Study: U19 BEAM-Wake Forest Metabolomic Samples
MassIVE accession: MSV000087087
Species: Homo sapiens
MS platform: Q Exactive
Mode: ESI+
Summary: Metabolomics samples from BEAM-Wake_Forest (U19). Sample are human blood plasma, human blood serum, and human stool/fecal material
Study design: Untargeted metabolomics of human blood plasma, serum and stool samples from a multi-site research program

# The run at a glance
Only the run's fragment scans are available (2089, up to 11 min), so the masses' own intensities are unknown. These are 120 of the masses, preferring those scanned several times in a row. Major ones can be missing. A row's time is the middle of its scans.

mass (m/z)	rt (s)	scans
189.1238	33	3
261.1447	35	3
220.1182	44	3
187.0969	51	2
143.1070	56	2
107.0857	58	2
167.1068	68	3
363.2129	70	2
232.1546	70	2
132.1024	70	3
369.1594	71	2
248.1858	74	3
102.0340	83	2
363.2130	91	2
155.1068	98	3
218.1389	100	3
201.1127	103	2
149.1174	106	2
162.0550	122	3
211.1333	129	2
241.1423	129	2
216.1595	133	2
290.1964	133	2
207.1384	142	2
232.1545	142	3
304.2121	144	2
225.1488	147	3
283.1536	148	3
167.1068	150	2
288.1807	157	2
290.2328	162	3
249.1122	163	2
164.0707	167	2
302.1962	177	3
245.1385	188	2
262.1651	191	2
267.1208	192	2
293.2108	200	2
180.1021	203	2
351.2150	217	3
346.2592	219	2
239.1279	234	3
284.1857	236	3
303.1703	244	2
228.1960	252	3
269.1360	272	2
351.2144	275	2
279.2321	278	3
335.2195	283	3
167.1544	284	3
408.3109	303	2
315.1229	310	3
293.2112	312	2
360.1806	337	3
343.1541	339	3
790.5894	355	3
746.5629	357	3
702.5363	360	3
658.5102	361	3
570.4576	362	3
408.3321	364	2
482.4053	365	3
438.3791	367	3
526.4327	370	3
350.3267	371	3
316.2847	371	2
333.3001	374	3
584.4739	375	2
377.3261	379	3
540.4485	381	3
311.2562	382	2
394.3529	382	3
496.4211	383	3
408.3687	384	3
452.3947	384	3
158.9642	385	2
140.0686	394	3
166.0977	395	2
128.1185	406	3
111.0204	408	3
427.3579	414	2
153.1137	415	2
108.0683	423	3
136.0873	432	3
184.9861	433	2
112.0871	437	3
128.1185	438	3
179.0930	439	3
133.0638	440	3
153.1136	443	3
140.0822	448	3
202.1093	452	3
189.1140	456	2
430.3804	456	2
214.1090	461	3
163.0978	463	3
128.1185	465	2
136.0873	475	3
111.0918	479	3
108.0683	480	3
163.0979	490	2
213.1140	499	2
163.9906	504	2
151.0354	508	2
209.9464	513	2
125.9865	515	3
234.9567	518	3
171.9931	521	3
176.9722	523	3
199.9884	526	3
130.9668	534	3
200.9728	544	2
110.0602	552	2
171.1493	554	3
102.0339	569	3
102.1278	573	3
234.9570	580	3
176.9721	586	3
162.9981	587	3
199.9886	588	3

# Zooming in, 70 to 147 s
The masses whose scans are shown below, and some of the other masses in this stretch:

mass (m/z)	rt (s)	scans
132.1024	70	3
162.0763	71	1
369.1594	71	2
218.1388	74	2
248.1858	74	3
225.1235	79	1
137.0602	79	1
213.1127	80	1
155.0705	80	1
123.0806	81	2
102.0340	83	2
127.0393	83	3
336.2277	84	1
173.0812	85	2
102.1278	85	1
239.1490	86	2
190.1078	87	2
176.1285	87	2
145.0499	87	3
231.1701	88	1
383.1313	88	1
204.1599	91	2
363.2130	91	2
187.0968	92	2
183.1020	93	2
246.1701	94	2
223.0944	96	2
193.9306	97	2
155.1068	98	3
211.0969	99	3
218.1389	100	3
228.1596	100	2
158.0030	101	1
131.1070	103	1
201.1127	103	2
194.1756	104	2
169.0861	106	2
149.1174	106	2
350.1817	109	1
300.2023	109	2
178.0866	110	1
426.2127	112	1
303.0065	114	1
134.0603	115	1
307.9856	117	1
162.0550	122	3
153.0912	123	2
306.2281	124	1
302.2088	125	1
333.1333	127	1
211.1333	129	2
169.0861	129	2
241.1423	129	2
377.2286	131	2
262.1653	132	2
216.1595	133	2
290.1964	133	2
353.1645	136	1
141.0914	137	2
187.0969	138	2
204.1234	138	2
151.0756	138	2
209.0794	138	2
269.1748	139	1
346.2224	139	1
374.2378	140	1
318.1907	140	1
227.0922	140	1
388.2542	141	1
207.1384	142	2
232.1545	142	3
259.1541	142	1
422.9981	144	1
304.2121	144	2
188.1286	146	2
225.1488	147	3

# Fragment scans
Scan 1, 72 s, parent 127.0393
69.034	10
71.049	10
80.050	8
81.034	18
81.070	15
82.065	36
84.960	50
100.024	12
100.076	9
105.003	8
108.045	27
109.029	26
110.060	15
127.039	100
Tentative composition C6H7O3+. This scan alone may not settle the call.

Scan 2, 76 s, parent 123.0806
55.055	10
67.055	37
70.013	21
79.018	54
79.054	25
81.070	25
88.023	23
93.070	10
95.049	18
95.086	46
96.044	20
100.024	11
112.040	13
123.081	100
Composition C8H11O+; not identified further.
Peak formulas, by exact mass:
- 55.055 C4H7+ (C4H4O lost)
- 67.055 C5H7+ (C3H4O lost)
- 79.018 C5H3O+ (C3H8 lost)
- 79.054 C6H7+ (C2H4O lost)
- 81.070 C6H9+ (C2H2O lost)
- 93.070 C7H9+ (CH2O lost)
- 95.049 C6H7O+ (C2H4 lost)
- 95.086 C7H11+ (CO lost)
- 123.081 C8H11O+ precursor

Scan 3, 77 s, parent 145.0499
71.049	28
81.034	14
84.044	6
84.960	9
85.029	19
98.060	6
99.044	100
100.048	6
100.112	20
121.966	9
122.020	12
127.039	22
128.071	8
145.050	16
Composition C6H9O4+; not identified further.
Peak formulas, by exact mass:
- 71.049 C4H7O+ (C2H2O3 lost)
- 81.034 C5H5O+ (CH2O2 + H2O lost)
- 85.029 C4H5O2+ (C2H4O2 lost)
- 99.044 C5H7O2+ (CH2O2 lost)
- 127.039 C6H7O3+ (H2O lost)
- 145.050 C6H9O4+ precursor

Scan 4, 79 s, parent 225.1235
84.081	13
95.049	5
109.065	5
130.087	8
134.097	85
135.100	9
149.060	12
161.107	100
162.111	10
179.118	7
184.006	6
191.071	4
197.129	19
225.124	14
Composition C11H17N2O3+; not identified further.
Peak formulas, by exact mass:
- 84.081 C5H10N+
- 95.049 C6H7O+
- 109.065 C7H9O+
- 130.087 C6H12NO2+ (C5H5NO lost)
- 134.097 C9H12N+ (C2H5NO3 lost)
- 149.060 C9H9O2+ (C2H8N2O lost)
- 161.107 C10H13N2+ (CH2O2 + H2O lost)
- 179.118 C10H15N2O+ (CH2O2 lost)
- 197.129 C10H17N2O2+ (CO lost)
- 225.124 C11H17N2O3+ precursor

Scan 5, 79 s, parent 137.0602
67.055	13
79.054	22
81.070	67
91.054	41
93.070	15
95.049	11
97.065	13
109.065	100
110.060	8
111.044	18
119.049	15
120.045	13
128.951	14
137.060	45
Composition C8H9O2+; not identified further.
Peak formulas, by exact mass:
- 67.055 C5H7+ (C3H2O2 lost)
- 79.054 C6H7+ (C2H2O2 lost)
- 81.070 C6H9+ (C2O2 lost)
- 91.054 C7H7+ (CH2O2 lost)
- 93.070 C7H9+ (CO2 lost)
- 95.049 C6H7O+ (C2H2O lost)
- 109.065 C7H9O+ (CO lost)
- 111.044 C6H7O2+ (C2H2 lost)
- 119.049 C8H7O+ (H2O lost)
- 137.060 C8H9O2+ precursor

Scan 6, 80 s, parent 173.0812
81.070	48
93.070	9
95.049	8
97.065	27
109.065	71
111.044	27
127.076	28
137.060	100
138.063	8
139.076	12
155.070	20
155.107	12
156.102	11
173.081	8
Composition C8H13O4+; not identified further.
Peak formulas, by exact mass:
- 81.070 C6H9+ (C2H4O4 lost)
- 93.070 C7H9+ (CH4O4 lost)
- 95.049 C6H7O+ (C2H6O3 lost)
- 97.065 C6H9O+ (C2H4O3 lost)
- 109.065 C7H9O+ (CH2O2 + H2O lost)
- 111.044 C6H7O2+ (C2H6O2 lost)
- 127.076 C7H11O2+ (CH2O2 lost)
- 137.060 C8H9O2+ (2 H2O lost)
- 155.070 C8H11O3+ (H2O lost)
- 173.081 C8H13O4+ precursor

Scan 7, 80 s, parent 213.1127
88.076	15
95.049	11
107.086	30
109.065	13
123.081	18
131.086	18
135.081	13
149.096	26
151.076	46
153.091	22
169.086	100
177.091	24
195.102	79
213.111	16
Composition C11H17O4+; not identified further.
Peak formulas, by exact mass:
- 95.049 C6H7O+
- 107.086 C8H11+
- 109.065 C7H9O+
- 123.081 C8H11O+ (C3H6O3 lost)
- 131.086 C10H11+
- 135.081 C9H11O+ (C2H6O3 lost)
- 149.096 C10H13O+ (CH2O2 + H2O lost)
- 151.076 C9H11O2+ (C2H6O2 lost)
- 153.091 C9H13O2+ (C2H4O2 lost)
- 169.086 C9H13O3+ (C2H4O lost)
- 177.091 C11H13O2+ (2 H2O lost)
- 195.102 C11H15O3+ (H2O lost)
- 213.111 C11H17O4+ precursor

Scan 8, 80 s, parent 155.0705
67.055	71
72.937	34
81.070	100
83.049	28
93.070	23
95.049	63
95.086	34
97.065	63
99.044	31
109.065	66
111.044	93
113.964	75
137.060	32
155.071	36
Composition C8H11O3+; not identified further.
Peak formulas, by exact mass:
- 67.055 C5H7+ (C3H4O3 lost)
- 81.070 C6H9+ (C2H2O3 lost)
- 83.049 C5H7O+ (C3H4O2 lost)
- 93.070 C7H9+ (CH2O3 lost)
- 95.049 C6H7O+ (C2H4O2 lost)
- 97.065 C6H9O+ (C2H2O2 lost)
- 99.044 C5H7O2+ (C3H4O lost)
- 109.065 C7H9O+ (CH2O2 lost)
- 111.044 C6H7O2+ (C2H4O lost)
- 137.060 C8H9O2+ (H2O lost)
- 155.071 C8H11O3+ precursor

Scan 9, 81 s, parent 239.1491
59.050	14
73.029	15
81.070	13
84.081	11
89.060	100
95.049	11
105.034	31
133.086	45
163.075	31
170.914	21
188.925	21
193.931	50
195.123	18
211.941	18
Small ions: 133.086 C6H13O3+, 89.060 C4H9O2+, 84.081 C5H10N+, 59.050 C3H7O+. Often a marker: 133.086 (polyethylene glycol unit), 89.060 (polyethylene glycol unit); isomers are possible.

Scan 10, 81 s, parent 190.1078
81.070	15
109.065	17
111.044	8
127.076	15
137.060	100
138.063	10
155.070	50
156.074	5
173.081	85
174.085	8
Ion C8H16NO4+, likely [M+NH4]+ of C8H12O4; structure open.
Peak formulas, by exact mass:
- 81.070 C6H9+
- 109.065 C7H9O+
- 111.044 C6H7O2+
- 127.076 C7H11O2+ (CH5NO2 lost)
- 137.060 C8H9O2+ (2 H2O + NH3 lost)
- 155.070 C8H11O3+ (H2O + NH3 lost)
- 173.081 C8H13O4+ (NH3 lost)

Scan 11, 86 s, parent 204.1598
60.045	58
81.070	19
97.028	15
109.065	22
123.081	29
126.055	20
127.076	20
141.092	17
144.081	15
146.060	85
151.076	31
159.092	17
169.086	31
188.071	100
Composition C10H22NO3+; not identified further. This scan alone may not settle the call. Some main peaks are unassigned, so the spectrum may be mixed.

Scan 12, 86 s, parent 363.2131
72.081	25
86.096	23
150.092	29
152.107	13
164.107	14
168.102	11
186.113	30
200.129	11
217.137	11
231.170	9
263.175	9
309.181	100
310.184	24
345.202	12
Ion C16H31N2O7+, likely [M+H]+ of C16H30N2O7; structure open.
Peak formulas, by exact mass:
- 72.081 C4H10N+
- 86.096 C5H12N+
- 150.092 C9H12NO+
- 152.107 C9H14NO+
- 164.107 C10H14NO+
- 168.102 C9H14NO2+
- 186.113 C9H16NO3+
- 200.129 C10H18NO3+
- 231.170 C11H23N2O3+
- 263.175 C15H23N2O2+
- 309.181 C16H25N2O4+ (3 H2O lost)
- 345.202 C16H29N2O6+ (H2O lost)

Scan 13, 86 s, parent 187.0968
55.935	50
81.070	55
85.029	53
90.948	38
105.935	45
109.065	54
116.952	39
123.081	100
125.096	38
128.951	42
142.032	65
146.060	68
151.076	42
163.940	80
Ion C9H15O4+, likely [M+H]+ of C9H14O4; structure open. Some main peaks are unassigned, so the spectrum may be mixed.

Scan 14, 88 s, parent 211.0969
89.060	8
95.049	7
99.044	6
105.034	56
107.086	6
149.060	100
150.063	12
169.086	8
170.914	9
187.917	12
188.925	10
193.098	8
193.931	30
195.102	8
Ion C11H15O4+, likely [M+H]+ of C11H14O4; structure open.
Peak formulas, by exact mass:
- 89.060 C4H9O2+
- 95.049 C6H7O+
- 99.044 C5H7O2+
- 105.034 C7H5O+
- 107.086 C8H11+
- 149.060 C9H9O2+ (C2H6O2 lost)
- 169.086 C9H13O3+ (C2H2O lost)
Structure candidates for C11H14O4 [M+H]+, most likely first:
- 2-(2-Hydroxyethoxy)ethyl benzoate, O=C(OCCOCCO)c1ccccc1, p=0.15
- 2-(methoxymethoxy)ethyl benzoate, COCOCCOC(=O)c1ccccc1, p=0.04
- not listed, p=0.81

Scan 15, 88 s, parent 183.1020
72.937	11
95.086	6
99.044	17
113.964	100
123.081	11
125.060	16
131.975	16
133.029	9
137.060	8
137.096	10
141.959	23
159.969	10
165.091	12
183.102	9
Ion C10H15O3+, likely [M+H]+ of C10H14O3; structure open. Some main peaks are unassigned, so the spectrum may be mixed.

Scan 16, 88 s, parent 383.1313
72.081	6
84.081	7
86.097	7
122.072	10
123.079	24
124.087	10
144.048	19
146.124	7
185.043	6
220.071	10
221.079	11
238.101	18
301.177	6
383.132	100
Precursor loses C6H10O5 to 221.079. Small ions: 124.087 C6H10N3+, 122.072 C6H8N3+, 86.097 C5H12N+, 84.081 C5H10N+, 72.081 C4H10N+. Often a marker: 86.097 (leucine or isoleucine immonium), 84.081 (lysine or pipecolate immonium); isomers are possible.

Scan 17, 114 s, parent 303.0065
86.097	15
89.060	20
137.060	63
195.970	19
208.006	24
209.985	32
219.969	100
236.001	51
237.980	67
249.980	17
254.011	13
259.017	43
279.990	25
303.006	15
Precursor loses CO2 to 259.017. Small ions: 89.060 C4H9O2+, 86.097 C5H12N+. Often a marker: 89.060 (polyethylene glycol unit); isomers are possible.

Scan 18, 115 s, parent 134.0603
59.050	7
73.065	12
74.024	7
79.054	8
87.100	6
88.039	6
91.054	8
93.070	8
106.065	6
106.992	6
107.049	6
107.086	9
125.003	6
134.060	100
Composition C8H8NO+; not identified further. This scan alone may not settle the call.

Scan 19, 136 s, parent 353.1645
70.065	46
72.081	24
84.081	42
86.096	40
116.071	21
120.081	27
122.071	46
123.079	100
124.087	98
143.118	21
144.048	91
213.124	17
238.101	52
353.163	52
Small ions: 143.118 C7H15N2O+, 124.087 C6H10N3+, 122.071 C6H8N3+, 120.081 C8H10N+, 116.071 C5H10NO2+, 86.096 C5H12N+, 84.081 C5H10N+, 72.081 C4H10N+, 70.065 C4H8N+. Often a marker: 120.081 (phenylalanine immonium), 86.096 (leucine or isoleucine immonium), 84.081 (lysine or pipecolate immonium); isomers are possible. Tentative formulas, best first: C16H25N4O3S+ 0.41.

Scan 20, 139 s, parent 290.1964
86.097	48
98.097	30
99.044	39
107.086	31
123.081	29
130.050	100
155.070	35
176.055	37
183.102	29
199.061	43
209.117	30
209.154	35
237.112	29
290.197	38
Tentative composition C14H28NO5+.
Peak formulas, by exact mass:
- 86.097 C5H12N+
- 98.097 C6H12N+
- 99.044 C5H7O2+
- 107.086 C8H11+
- 123.081 C8H11O+
- 130.050 C5H8NO3+
- 155.070 C8H11O3+
- 176.055 C6H10NO5+
- 209.117 C12H17O3+
- 209.154 C13H21O2+
- 290.197 C14H28NO5+ precursor

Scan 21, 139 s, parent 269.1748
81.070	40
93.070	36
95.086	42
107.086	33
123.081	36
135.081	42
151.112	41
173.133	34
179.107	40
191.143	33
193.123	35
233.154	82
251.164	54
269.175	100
Precursor loses H2O to 251.164, 2 H2O to 233.154. Small ions: 151.112 C10H15O+, 135.081 C9H11O+, 123.081 C8H11O+, 107.086 C8H11+, 95.086 C7H11+, 93.070 C7H9+, 81.070 C6H9+.

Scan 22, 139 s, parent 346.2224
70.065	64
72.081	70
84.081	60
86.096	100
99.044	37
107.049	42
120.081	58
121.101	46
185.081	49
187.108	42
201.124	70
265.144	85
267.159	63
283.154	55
Tentative composition C17H32NO6+. This scan alone may not settle the call.
Peak formulas, by exact mass:
- 99.044 C5H7O2+
- 107.049 C7H7O+
- 121.101 C9H13+
- 185.081 C9H13O4+
- 265.144 C15H21O4+
- 267.159 C15H23O4+
- 283.154 C15H23O5+

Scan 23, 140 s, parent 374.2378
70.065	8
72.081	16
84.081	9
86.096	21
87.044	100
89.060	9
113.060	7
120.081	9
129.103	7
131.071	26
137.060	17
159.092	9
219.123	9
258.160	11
Small ions: 159.092 C10H11N2+, 137.060 C8H9O2+, 131.071 C6H11O3+, 129.103 C6H13N2O+, 120.081 C8H10N+, 113.060 C6H9O2+, 89.060 C4H9O2+, 87.044 C4H7O2+, 86.096 C5H12N+, 84.081 C5H10N+, 72.081 C4H10N+, 70.065 C4H8N+. Often a marker: 86.096 (leucine or isoleucine immonium); isomers are possible.

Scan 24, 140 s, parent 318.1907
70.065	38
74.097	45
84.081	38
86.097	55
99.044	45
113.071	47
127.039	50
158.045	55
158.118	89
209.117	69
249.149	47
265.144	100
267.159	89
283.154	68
Tentative composition C15H28NO6+. This scan alone may not settle the call.
Peak formulas, by exact mass:
- 70.065 C4H8N+
- 74.097 C4H12N+
- 84.081 C5H10N+
- 86.097 C5H12N+
- 99.044 C5H7O2+
- 127.039 C6H7O3+
- 158.045 C6H8NO4+
- 158.118 C8H16NO2+
- 209.117 C12H17O3+
- 265.144 C15H21O4+ (2 H2O + NH3 lost)
- 283.154 C15H23O5+ (H2O + NH3 lost)

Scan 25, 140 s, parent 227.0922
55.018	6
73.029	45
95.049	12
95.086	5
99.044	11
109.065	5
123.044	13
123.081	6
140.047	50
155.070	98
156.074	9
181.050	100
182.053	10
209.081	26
Precursor loses H2O to 209.081, C2H6O to 181.050, C5H8O4 to 95.049. Tentative formulas, best first: C11H15O5+ 0.86. Top candidate: [M+H]+ of C11H14O5. Under C11H15O5+: assigned product ions: 209.081 C11H13O4+, 181.050 C9H9O4+, 155.070 C8H11O3+, 123.081 C8H11O+, 123.044 C7H7O2+, 109.065 C7H9O+, 99.044 C5H7O2+, 95.086 C7H11+, 95.049 C6H7O+, 73.029 C3H5O2+, 55.018 C3H3O+. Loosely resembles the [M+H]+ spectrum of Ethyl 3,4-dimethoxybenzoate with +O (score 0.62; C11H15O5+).

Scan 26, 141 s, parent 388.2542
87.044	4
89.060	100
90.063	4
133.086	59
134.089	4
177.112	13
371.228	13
Likely Octaethylene glycol, OCCOCCOCCOCCOCCOCCOCCOCCO (C16H34O9, [M+NH4]+).
Peak formulas, by exact mass:
- 87.044 C4H7O2+
- 89.060 C4H9O2+
- 133.086 C6H13O3+
- 177.112 C8H17O4+
- 371.228 C16H35O9+ (NH3 lost)
Structure candidates for C16H34O9 [M+NH4]+, most likely first:
- Octaethylene glycol, OCCOCCOCCOCCOCCOCCOCCOCCO, p=0.74
- not listed, p=0.26

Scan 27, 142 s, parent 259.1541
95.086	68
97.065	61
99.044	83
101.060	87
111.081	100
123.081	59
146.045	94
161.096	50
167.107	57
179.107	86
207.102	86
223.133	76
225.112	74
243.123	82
Tentative composition C13H23O5+.
Peak formulas, by exact mass:
- 95.086 C7H11+
- 97.065 C6H9O+
- 99.044 C5H7O2+
- 101.060 C5H9O2+
- 111.081 C7H11O+
- 123.081 C8H11O+
- 161.096 C11H13O+
- 167.107 C10H15O2+ (C3H8O3 lost)
- 179.107 C11H15O2+
- 207.102 C12H15O3+
- 223.133 C13H19O3+ (2 H2O lost)
- 225.112 C12H17O4+
- 243.123 C12H19O5+ (CH4 lost)
Structure candidates for C13H22O5 [M+H]+, most likely first:
- 7,9-dihydroxy-3-methyl-8-oxo-dodecan-4-olide, CCCC(O)C(=O)C(O)CCC1OC(=O)CC1C, p=0.10
- CCCCC1(OO)CCC(C=CC(=O)OCC)O1, p=0.03
- not listed, p=0.87

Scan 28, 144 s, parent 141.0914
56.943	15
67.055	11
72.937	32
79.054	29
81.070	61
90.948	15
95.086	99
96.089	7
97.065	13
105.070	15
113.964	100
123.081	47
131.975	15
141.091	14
Composition C8H13O2+; not identified further.
Peak formulas, by exact mass:
- 67.055 C5H7+ (C3H6O2 lost)
- 79.054 C6H7+ (C2H6O2 lost)
- 81.070 C6H9+ (C2H4O2 lost)
- 95.086 C7H11+ (CH2O2 lost)
- 97.065 C6H9O+ (C2H4O lost)
- 105.070 C8H9+ (2 H2O lost)
- 123.081 C8H11O+ (H2O lost)
- 141.091 C8H13O2+ precursor

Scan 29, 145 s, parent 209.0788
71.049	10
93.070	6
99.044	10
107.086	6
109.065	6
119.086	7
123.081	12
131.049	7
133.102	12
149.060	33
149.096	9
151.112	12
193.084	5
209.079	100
Small ions: 123.081 C8H11O+, 109.065 C7H9O+, 107.086 C8H11+, 99.044 C5H7O2+, 93.070 C7H9+, 71.049 C4H7O+.

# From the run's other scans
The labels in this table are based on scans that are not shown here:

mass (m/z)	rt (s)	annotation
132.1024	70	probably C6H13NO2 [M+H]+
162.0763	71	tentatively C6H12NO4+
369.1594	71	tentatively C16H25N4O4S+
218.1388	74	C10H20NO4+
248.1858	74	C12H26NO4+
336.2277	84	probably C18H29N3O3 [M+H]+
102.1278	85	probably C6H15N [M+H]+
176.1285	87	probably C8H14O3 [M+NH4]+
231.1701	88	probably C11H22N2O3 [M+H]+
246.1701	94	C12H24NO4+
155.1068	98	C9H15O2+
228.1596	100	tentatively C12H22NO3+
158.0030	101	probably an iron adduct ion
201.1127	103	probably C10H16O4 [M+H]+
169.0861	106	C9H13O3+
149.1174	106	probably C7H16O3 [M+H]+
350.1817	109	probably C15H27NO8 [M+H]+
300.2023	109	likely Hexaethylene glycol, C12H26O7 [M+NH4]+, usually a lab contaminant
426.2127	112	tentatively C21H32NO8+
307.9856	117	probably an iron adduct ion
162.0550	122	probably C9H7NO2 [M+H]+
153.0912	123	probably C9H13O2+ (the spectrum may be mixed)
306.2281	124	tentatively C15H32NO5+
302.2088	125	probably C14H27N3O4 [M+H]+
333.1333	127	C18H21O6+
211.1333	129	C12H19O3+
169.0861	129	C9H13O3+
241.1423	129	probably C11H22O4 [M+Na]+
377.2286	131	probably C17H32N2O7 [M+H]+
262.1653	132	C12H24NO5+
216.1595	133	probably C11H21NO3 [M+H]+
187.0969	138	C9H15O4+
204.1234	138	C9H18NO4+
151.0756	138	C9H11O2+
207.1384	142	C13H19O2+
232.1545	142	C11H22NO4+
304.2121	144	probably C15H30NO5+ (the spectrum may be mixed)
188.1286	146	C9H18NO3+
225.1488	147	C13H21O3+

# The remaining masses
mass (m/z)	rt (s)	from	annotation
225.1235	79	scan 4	C11H17N2O3+
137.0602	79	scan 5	C8H9O2+
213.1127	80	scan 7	C11H17O4+
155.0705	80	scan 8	C8H11O3+
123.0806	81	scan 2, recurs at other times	C8H11O+ (perhaps background, or a peak's tail)
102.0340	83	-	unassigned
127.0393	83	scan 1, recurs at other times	tentatively C6H7O3+ (perhaps background, or a peak's tail)
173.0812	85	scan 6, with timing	probably [M+H]+ of the molecule that gives 190.1078 (C8H12O4)
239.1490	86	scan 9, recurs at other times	unassigned (perhaps background, or a peak's tail)
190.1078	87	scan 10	probably C8H12O4 [M+NH4]+
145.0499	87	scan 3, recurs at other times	C6H9O4+ (perhaps background, or a peak's tail)
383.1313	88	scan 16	unassigned
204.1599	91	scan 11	probably C10H22NO3+ (the spectrum may be mixed)
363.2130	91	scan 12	probably C16H30N2O7 [M+H]+
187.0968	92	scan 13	probably C9H14O4 [M+H]+ (the spectrum may be mixed)
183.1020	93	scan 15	probably C10H14O3 [M+H]+ (the spectrum may be mixed)
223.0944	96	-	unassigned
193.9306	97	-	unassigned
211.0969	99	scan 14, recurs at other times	probably C11H14O4 [M+H]+ (perhaps background, or a peak's tail)
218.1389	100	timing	probably [M+NH4]+ of the molecule that gives 201.1127 (C10H16O4)
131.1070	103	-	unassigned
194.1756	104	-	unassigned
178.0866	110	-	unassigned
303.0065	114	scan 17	unassigned
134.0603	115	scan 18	probably C8H8NO+
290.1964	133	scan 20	tentatively C14H28NO5+
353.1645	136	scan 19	unassigned
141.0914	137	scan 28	C8H13O2+
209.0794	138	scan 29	unassigned
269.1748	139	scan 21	unassigned
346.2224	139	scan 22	tentatively C17H32NO6+
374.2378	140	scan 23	unassigned
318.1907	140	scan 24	tentatively C15H28NO6+
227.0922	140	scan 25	unassigned
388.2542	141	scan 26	likely Octaethylene glycol, C16H34O9 [M+NH4]+, usually a lab contaminant
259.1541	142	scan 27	tentatively C13H23O5+
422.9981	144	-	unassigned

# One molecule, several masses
- At 87 s, 2 masses probably come from one molecule, C8H12O4: 190.1078 [M+NH4]+ and 173.0812 [M+H]+.
- At 103 s, 2 masses probably come from one molecule, C10H16O4: 201.1127 [M+H]+ and 218.1389 [M+NH4]+.